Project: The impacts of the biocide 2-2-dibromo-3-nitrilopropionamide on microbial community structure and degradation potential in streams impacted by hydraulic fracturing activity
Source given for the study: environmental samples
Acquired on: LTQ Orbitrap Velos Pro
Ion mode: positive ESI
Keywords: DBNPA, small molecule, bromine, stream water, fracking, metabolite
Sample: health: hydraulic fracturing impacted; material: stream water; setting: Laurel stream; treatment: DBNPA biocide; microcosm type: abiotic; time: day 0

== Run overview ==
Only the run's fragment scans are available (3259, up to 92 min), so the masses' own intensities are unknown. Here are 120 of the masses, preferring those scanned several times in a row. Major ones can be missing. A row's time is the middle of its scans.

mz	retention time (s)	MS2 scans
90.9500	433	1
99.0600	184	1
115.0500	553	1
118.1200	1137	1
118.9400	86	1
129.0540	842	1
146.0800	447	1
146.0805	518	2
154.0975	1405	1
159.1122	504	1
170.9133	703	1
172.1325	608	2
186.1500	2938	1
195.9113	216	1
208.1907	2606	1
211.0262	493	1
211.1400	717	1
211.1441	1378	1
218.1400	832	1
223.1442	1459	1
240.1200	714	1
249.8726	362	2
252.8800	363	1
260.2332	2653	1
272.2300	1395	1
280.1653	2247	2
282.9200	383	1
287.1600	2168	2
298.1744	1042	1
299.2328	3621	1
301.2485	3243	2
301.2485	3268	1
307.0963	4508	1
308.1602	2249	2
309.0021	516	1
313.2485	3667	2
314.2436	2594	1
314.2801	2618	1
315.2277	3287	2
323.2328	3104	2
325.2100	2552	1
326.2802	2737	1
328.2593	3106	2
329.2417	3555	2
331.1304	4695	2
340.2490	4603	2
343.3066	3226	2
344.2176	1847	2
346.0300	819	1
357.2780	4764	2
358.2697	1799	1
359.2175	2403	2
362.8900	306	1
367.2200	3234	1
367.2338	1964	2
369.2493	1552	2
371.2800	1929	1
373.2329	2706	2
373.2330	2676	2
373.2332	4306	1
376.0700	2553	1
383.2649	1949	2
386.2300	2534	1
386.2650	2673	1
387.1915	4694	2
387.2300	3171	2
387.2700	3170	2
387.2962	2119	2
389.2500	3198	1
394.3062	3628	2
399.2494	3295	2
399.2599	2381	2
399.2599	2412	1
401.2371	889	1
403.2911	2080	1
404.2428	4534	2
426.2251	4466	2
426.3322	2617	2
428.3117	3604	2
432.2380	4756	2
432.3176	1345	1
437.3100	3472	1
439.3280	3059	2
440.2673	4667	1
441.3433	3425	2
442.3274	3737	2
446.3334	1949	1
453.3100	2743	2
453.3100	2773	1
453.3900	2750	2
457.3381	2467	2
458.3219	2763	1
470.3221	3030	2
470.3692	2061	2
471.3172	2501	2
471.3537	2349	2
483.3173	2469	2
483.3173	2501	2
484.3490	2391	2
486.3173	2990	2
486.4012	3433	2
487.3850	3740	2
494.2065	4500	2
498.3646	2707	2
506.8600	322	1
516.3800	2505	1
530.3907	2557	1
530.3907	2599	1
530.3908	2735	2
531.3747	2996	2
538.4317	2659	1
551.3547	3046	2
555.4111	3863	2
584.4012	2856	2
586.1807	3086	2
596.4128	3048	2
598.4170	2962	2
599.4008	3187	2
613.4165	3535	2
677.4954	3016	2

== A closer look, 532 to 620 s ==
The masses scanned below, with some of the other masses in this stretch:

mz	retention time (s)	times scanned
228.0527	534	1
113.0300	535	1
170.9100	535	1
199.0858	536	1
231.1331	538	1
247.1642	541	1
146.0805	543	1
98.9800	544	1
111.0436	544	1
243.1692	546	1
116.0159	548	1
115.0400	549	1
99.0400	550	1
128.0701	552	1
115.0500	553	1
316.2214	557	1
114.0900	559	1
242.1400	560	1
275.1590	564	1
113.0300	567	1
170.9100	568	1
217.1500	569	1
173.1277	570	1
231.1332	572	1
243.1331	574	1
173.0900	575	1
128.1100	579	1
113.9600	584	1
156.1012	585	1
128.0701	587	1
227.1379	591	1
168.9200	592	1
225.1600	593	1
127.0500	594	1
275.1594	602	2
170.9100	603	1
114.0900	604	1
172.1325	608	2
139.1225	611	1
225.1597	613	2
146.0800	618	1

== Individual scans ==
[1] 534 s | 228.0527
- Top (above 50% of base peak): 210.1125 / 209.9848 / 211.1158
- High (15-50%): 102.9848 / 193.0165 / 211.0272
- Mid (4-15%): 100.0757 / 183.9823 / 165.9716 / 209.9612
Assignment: Losses from the precursor: NH3 to 211.0272, H2O + NH3 to 193.0165.

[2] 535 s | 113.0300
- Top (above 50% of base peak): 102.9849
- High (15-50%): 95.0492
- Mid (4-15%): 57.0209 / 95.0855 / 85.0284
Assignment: No annotation.

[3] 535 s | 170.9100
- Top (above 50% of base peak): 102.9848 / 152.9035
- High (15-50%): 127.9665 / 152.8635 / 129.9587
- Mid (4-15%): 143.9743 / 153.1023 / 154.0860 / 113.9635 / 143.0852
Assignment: Unassigned.

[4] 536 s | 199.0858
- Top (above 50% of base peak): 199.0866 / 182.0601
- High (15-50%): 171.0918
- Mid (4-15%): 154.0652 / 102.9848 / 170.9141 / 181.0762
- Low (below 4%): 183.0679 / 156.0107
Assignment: C12H11N2O+; most likely C12H10N2O as [M+H]+. No structure assigned.
Peaks:
  199.0866 = C12H11N2O+ (precursor)
  182.0601 = C12H8NO+ (loss of NH3)
  181.0762 = C12H9N2+ (loss of H2O)
  171.0918 = C11H11N2+ (loss of CO)
  154.0652 = C11H8N+ (loss of CH3NO)

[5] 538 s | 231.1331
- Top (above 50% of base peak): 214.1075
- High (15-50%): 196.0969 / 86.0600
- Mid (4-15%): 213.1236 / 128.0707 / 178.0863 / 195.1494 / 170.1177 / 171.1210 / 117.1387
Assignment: Ion formula C10H19N2O4+; adduct and structure open.
Peaks:
  214.1075 = C10H16NO4+ (loss of NH3)
  213.1236 = C10H17N2O3+ (loss of H2O)
  196.0969 = C10H14NO3+ (loss of H2O + NH3)
  178.0863 = C10H12NO2+ (loss of 2 H2O + NH3)
  170.1177 = C9H16NO2+ (loss of CH3NO2)
  128.0707 = C6H10NO2+ (loss of C4H9NO2)
  117.1387 = C6H17N2+ (loss of C4H2O4)
  86.0600 = C4H8NO+ (loss of C6H11NO3)

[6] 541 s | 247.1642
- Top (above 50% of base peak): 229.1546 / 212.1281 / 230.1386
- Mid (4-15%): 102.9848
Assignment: Ion formula C11H23N2O4+; adduct and structure open.
Peaks:
  230.1386 = C11H20NO4+ (loss of NH3)
  229.1546 = C11H21N2O3+ (loss of H2O)
  212.1281 = C11H18NO3+ (loss of H2O + NH3)

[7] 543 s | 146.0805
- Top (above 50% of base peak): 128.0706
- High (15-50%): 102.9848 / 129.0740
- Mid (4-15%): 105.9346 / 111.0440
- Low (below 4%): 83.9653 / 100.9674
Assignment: C6H12NO3+; most likely C6H11NO3 as [M+H]+. No structure assigned.
Peaks:
  128.0706 = C6H10NO2+ (loss of H2O)
  111.0440 = C6H7O2+ (loss of H2O + NH3)

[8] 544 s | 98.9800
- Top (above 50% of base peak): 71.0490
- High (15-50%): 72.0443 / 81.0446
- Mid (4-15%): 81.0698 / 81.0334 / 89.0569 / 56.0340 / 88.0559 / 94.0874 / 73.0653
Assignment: Not annotated.

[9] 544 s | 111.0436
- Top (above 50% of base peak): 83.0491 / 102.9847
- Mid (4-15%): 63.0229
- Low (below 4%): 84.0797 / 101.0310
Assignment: C6H7O2+; most likely C6H6O2 as [M+H]+. No structure assigned.
Peaks:
  83.0491 = C5H7O+ (loss of CO)
  63.0229 = C5H3+ (loss of CH4O2)
Candidates for C6H6O2 [M+H]+, with the chance of each:
  25% 5-Methylfurfural, Cc1ccc(C=O)o1
  75% other

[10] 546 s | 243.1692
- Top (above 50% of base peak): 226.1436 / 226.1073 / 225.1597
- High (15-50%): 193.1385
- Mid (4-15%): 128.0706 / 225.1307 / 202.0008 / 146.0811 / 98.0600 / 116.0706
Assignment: C12H23N2O3+; most likely C12H22N2O3 as [M+H]+. No structure assigned.
Peaks:
  226.1436 = C12H20NO3+ (loss of NH3)
  225.1597 = C12H21N2O2+ (loss of H2O)
  146.0811 = C6H12NO3+ (loss of C6H11N)
  128.0706 = C6H10NO2+ (loss of C6H13NO)
  116.0706 = C5H10NO2+ (loss of C7H13NO)
  98.0600 = C5H8NO+ (loss of C7H15NO2)
Candidates for C12H22N2O3 [M+H]+, with the chance of each:
  14% NCCCCCCNC(=O)CC=CCC(=O)O (in silico)
  86% other

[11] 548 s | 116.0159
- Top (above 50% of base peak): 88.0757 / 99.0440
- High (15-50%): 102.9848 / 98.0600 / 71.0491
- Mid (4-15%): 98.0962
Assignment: Not annotated.

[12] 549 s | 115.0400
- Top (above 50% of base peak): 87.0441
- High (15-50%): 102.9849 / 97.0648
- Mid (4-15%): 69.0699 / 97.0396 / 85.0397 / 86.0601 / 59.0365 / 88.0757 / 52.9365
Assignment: C5H7O3+; most likely C5H6O3 as [M+H]+. No structure assigned.
Peaks:
  87.0441 = C4H7O2+ (loss of CO)

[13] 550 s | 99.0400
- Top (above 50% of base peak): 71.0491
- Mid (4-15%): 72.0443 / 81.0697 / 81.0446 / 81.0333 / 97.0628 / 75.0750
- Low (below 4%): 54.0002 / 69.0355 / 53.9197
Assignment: Unknown.

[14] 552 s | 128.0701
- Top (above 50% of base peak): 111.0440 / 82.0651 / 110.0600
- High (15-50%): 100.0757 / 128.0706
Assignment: Ion formula C6H10NO2+; adduct and structure open.
Peaks:
  128.0706 = C6H10NO2+ (precursor)
  111.0440 = C6H7O2+ (loss of NH3)
  110.0600 = C6H8NO+ (loss of H2O)
  100.0757 = C5H10NO+ (loss of CO)
  82.0651 = C5H8N+ (loss of CH2O2)

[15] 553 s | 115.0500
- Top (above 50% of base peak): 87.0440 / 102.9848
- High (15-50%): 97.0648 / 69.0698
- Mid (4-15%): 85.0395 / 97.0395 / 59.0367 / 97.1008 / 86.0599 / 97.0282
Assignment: Tentative composition C4H7N2O2+. This scan alone may not settle the call.

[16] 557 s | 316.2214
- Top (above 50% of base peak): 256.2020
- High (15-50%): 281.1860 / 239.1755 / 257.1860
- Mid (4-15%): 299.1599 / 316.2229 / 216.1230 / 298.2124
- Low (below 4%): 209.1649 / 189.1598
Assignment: Level 4: C15H29N3O4 | [M+H]+.
Peaks:
  316.2229 = C15H30N3O4+ (precursor)
  298.2124 = C15H28N3O3+ (loss of H2O)
  281.1860 = C15H25N2O3+ (loss of H2O + NH3)
  257.1860 = C13H25N2O3+ (loss of C2H5NO)
  256.2020 = C13H26N3O2+ (loss of C2H4O2)
  239.1755 = C13H23N2O2+ (loss of C2H7NO2)
  216.1230 = C10H18NO4+ (loss of C5H12N2)

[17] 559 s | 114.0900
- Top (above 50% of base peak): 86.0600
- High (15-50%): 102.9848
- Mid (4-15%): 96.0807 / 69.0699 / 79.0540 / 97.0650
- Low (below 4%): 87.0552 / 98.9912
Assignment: Losses from the precursor: H2O to 96.0807, C2H4 to 86.0600. By mass alone: 96.0807 C6H10N+, 86.0600 C4H8NO+, 69.0699 C5H9+.

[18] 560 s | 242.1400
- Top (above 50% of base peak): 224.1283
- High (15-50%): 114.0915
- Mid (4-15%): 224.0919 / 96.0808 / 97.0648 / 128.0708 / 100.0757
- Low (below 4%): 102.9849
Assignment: C12H20NO4+; most likely C12H19NO4 as [M+H]+. No structure assigned.
Peaks:
  224.1283 = C12H18NO3+ (loss of H2O)
  128.0708 = C6H10NO2+ (loss of C6H10O2)
  114.0915 = C6H12NO+ (loss of C6H8O3)
  100.0757 = C5H10NO+ (loss of C7H10O3)
  97.0648 = C6H9O+ (loss of C6H11NO3)
  96.0808 = C6H10N+ (loss of C6H10O4)

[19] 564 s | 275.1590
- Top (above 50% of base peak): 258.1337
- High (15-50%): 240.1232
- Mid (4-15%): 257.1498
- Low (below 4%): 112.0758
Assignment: C12H23N2O5+; most likely C12H22N2O5 as [M+H]+. No structure assigned. Likely class: Carboxylic acids and derivatives.
Peaks:
  258.1337 = C12H20NO5+ (loss of NH3)
  257.1498 = C12H21N2O4+ (loss of H2O)
  240.1232 = C12H18NO4+ (loss of H2O + NH3)

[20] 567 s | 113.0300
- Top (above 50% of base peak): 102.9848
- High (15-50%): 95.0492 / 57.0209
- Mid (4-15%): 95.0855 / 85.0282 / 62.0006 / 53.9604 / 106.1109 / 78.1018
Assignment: Not annotated.

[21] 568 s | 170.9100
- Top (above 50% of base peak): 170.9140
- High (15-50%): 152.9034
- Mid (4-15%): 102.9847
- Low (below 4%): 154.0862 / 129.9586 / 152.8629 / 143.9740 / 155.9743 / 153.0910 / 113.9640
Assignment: Reads as inorganic or metal-containing ion.

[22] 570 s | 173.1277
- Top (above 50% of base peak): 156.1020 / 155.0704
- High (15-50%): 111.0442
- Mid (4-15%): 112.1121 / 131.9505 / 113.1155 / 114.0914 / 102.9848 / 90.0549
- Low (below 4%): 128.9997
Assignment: C8H17N2O2+; most likely C8H16N2O2 as [M+H]+. No structure assigned.
Peaks:
  156.1020 = C8H14NO2+ (loss of NH3)
  114.0914 = C6H12NO+ (loss of C2H5NO)
  112.1121 = C7H14N+ (loss of CH3NO2)
  90.0549 = C3H8NO2+ (loss of C5H9N)
Candidates for C8H16N2O2 [M+H]+, with the chance of each:
  15% N',N'-dimethylhexanediamide, CN(C)C(=O)CCCCC(N)=O
  85% other

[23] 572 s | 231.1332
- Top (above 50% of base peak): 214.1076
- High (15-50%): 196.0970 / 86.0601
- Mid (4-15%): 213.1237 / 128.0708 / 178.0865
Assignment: Ion formula C10H19N2O4+; adduct and structure open. Likely class: Carboxylic acids and derivatives.
Peaks:
  214.1076 = C10H16NO4+ (loss of NH3)
  213.1237 = C10H17N2O3+ (loss of H2O)
  196.0970 = C10H14NO3+ (loss of H2O + NH3)
  178.0865 = C10H12NO2+ (loss of 2 H2O + NH3)
  128.0708 = C6H10NO2+ (loss of C4H9NO2)
  86.0601 = C4H8NO+ (loss of C6H11NO3)

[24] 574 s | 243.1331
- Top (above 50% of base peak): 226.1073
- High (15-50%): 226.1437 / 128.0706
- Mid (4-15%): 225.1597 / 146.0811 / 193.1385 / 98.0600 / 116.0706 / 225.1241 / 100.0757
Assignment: Tentative composition C11H19N2O4+.
Peaks:
  226.1073 = C11H16NO4+ (loss of NH3)
  225.1241 = C11H17N2O3+ (loss of H2O)
  146.0811 = C6H12NO3+ (loss of C5H7NO)
  128.0706 = C6H10NO2+ (loss of C5H9NO2)
  116.0706 = C5H10NO2+ (loss of C6H9NO2)
  100.0757 = C5H10NO+ (loss of C6H9NO3)
  98.0600 = C5H8NO+ (loss of C6H11NO3)

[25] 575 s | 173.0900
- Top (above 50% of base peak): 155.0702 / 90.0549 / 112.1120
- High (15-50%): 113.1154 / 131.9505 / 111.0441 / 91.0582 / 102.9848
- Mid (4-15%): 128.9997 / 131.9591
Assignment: By mass alone: 90.0549 C3H8NO2+.

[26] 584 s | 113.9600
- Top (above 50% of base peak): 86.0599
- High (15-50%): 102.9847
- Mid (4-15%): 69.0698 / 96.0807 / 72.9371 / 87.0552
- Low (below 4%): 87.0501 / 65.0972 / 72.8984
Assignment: No annotation.

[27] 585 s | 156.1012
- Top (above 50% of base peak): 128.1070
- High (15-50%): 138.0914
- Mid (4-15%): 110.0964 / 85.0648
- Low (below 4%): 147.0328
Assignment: C8H14NO2+; most likely C8H13NO2 as [M+H]+. No structure assigned.
Peaks:
  138.0914 = C8H12NO+ (loss of H2O)
  128.1070 = C7H14NO+ (loss of CO)
  110.0964 = C7H12N+ (loss of CH2O2)
  85.0648 = C5H9O+ (loss of C3H5NO)

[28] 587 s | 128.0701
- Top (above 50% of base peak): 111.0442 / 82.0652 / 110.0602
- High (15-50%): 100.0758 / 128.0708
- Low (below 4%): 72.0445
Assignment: Ion formula C6H10NO2+; adduct and structure open.
Peaks:
  128.0708 = C6H10NO2+ (precursor)
  111.0442 = C6H7O2+ (loss of NH3)
  110.0602 = C6H8NO+ (loss of H2O)
  100.0758 = C5H10NO+ (loss of CO)
  82.0652 = C5H8N+ (loss of CH2O2)

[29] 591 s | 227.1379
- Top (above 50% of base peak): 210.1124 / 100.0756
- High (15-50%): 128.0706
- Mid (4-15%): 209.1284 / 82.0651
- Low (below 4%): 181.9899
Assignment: Tentative composition C11H19N2O3+.
Peaks:
  210.1124 = C11H16NO3+ (loss of NH3)
  209.1284 = C11H17N2O2+ (loss of H2O)
  128.0706 = C6H10NO2+ (loss of C5H9NO)
  100.0756 = C5H10NO+ (loss of C6H9NO2)
  82.0651 = C5H8N+ (loss of C6H11NO3)

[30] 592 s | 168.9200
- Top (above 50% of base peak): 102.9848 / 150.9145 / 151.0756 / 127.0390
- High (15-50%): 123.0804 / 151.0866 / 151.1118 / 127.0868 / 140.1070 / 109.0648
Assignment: No confident match or formula.

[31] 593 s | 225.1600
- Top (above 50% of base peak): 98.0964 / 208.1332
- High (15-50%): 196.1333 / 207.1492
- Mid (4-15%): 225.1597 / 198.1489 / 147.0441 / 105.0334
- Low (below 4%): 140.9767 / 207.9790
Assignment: Ion formula C12H21N2O2+; adduct and structure open.
Peaks:
  225.1597 = C12H21N2O2+ (precursor)
  208.1332 = C12H18NO2+ (loss of NH3)
  207.1492 = C12H19N2O+ (loss of H2O)
  198.1489 = C11H20NO2+ (loss of HCN)
  196.1333 = C11H18NO2+ (loss of CH3N)
  105.0334 = C7H5O+
  98.0964 = C6H12N+ (loss of C6H9NO2)

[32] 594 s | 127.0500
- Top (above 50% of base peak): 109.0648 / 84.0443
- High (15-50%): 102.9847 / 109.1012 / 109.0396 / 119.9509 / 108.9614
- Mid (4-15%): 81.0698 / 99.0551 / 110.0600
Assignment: C5H7N2O2+; most likely C5H6N2O2 as [M+H]+. No structure assigned. Some main peaks are unassigned, so the spectrum may be mixed.

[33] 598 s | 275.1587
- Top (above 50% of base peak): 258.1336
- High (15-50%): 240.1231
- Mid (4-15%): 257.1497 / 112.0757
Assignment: C12H23N2O5+; most likely C12H22N2O5 as [M+H]+. No structure assigned. Likely class: Carboxylic acids and derivatives.
Peaks:
  258.1336 = C12H20NO5+ (loss of NH3)
  257.1497 = C12H21N2O4+ (loss of H2O)
  240.1231 = C12H18NO4+ (loss of H2O + NH3)
  112.0757 = C6H10NO+ (loss of C6H13NO4)

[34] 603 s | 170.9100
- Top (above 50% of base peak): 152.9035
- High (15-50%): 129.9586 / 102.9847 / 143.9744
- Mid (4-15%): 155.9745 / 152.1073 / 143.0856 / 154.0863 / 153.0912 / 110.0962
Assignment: Reads as inorganic or metal-containing ion.

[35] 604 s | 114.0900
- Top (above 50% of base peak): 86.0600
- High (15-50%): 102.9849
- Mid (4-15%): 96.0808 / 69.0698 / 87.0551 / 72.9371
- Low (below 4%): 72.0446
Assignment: By mass alone: 96.0808 C6H10N+, 86.0600 C4H8NO+, 69.0698 C5H9+.

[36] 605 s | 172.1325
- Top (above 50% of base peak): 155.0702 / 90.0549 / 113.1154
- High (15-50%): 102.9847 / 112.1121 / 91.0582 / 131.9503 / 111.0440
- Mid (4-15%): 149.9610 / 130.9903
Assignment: Tentative composition C9H18NO2+. Some main peaks are unassigned, so the spectrum may be mixed.

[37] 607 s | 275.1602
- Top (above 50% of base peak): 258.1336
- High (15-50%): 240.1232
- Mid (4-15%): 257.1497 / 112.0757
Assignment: C12H23N2O5+; most likely C12H22N2O5 as [M+H]+. No structure assigned. Likely class: Carboxylic acids and derivatives.
Peaks:
  258.1336 = C12H20NO5+ (loss of NH3)
  257.1497 = C12H21N2O4+ (loss of H2O)
  240.1232 = C12H18NO4+ (loss of H2O + NH3)
  112.0757 = C6H10NO+ (loss of C6H13NO4)

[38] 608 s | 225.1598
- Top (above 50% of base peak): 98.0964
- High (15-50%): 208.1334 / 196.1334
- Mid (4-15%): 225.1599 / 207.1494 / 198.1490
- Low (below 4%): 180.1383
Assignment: Ion formula C12H21N2O2+; adduct and structure open.
Peaks:
  225.1599 = C12H21N2O2+ (precursor)
  208.1334 = C12H18NO2+ (loss of NH3)
  207.1494 = C12H19N2O+ (loss of H2O)
  198.1490 = C11H20NO2+ (loss of HCN)
  196.1334 = C11H18NO2+ (loss of CH3N)
  98.0964 = C6H12N+ (loss of C6H9NO2)

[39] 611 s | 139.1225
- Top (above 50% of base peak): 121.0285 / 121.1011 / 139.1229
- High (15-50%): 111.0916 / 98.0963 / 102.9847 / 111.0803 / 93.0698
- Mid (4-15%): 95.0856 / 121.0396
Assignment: Ion formula C8H15N2+; adduct and structure open. This scan alone may not settle the call. Some main peaks are unassigned, so the spectrum may be mixed.

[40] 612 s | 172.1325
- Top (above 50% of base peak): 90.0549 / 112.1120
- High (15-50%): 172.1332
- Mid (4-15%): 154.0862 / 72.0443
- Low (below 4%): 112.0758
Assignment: C9H18NO2+; most likely C9H17NO2 as [M+H]+. No structure assigned.
Peaks:
  172.1332 = C9H18NO2+ (precursor)
  112.1120 = C7H14N+ (loss of C2H4O2)
  90.0549 = C3H8NO2+ (loss of C6H10)
  72.0443 = C3H6NO+ (loss of C6H12O)

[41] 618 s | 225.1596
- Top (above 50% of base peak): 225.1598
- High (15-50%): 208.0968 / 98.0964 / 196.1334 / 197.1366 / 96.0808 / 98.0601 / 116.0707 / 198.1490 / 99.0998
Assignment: C12H21N2O2+; most likely C12H20N2O2 as [M+H]+. No structure assigned. This scan alone may not settle the call.
Peaks:
  225.1598 = C12H21N2O2+ (precursor)
  198.1490 = C11H20NO2+ (loss of HCN)
  196.1334 = C11H18NO2+ (loss of CH3N)
  116.0707 = C5H10NO2+ (loss of C7H11N)
  98.0964 = C6H12N+ (loss of C6H9NO2)
  98.0601 = C5H8NO+ (loss of C7H13NO)
  96.0808 = C6H10N+ (loss of C6H11NO2)

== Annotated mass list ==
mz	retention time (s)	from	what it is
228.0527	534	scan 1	unlabelled
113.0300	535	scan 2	unlabelled
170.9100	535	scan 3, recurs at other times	unlabelled (perhaps background, or a peak's tail)
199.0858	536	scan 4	probably C12H10N2O [M+H]+
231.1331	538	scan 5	C10H19N2O4+
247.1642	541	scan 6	C11H23N2O4+
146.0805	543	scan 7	probably C6H11NO3 [M+H]+
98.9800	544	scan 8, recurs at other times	unlabelled (perhaps background, or a peak's tail)
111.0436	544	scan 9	probably C6H6O2 [M+H]+
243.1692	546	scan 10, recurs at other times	probably C12H22N2O3 [M+H]+ (perhaps background, or a peak's tail)
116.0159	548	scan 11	unlabelled
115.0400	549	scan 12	probably C5H6O3 [M+H]+
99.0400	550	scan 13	unlabelled
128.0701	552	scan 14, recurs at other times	C6H10NO2+ (perhaps background, or a peak's tail)
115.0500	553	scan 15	tentatively C4H7N2O2+
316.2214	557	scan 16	probably C15H29N3O4 [M+H]+
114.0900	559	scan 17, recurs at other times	unlabelled (perhaps background, or a peak's tail)
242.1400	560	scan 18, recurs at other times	probably C12H19NO4 [M+H]+ (perhaps background, or a peak's tail)
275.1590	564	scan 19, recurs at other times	probably C12H22N2O5 [M+H]+ (perhaps background, or a peak's tail)
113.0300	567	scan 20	unlabelled
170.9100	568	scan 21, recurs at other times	probably an inorganic or metal-containing ion (perhaps background, or a peak's tail)
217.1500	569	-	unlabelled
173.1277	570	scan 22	probably C8H16N2O2 [M+H]+
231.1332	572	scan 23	C10H19N2O4+
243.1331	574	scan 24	tentatively C11H19N2O4+
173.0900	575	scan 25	unlabelled
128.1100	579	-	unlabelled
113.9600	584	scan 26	unlabelled
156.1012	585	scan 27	probably C8H13NO2 [M+H]+
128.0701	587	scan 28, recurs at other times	C6H10NO2+ (perhaps background, or a peak's tail)
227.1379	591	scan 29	tentatively C11H19N2O3+
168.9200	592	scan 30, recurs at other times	unlabelled (perhaps background, or a peak's tail)
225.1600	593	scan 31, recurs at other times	C12H21N2O2+ (perhaps background, or a peak's tail)
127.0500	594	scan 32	probably C5H6N2O2 [M+H]+ (the spectrum may be mixed)
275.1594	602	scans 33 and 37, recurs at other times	probably C12H22N2O5 [M+H]+ (perhaps background, or a peak's tail)
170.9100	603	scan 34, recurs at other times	probably an inorganic or metal-containing ion (perhaps background, or a peak's tail)
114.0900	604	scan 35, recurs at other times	unlabelled (perhaps background, or a peak's tail)
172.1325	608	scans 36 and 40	probably C9H17NO2 [M+H]+
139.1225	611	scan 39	probably C8H15N2+ (the spectrum may be mixed)
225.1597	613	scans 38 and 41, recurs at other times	probably C12H20N2O2 [M+H]+ (perhaps background, or a peak's tail)
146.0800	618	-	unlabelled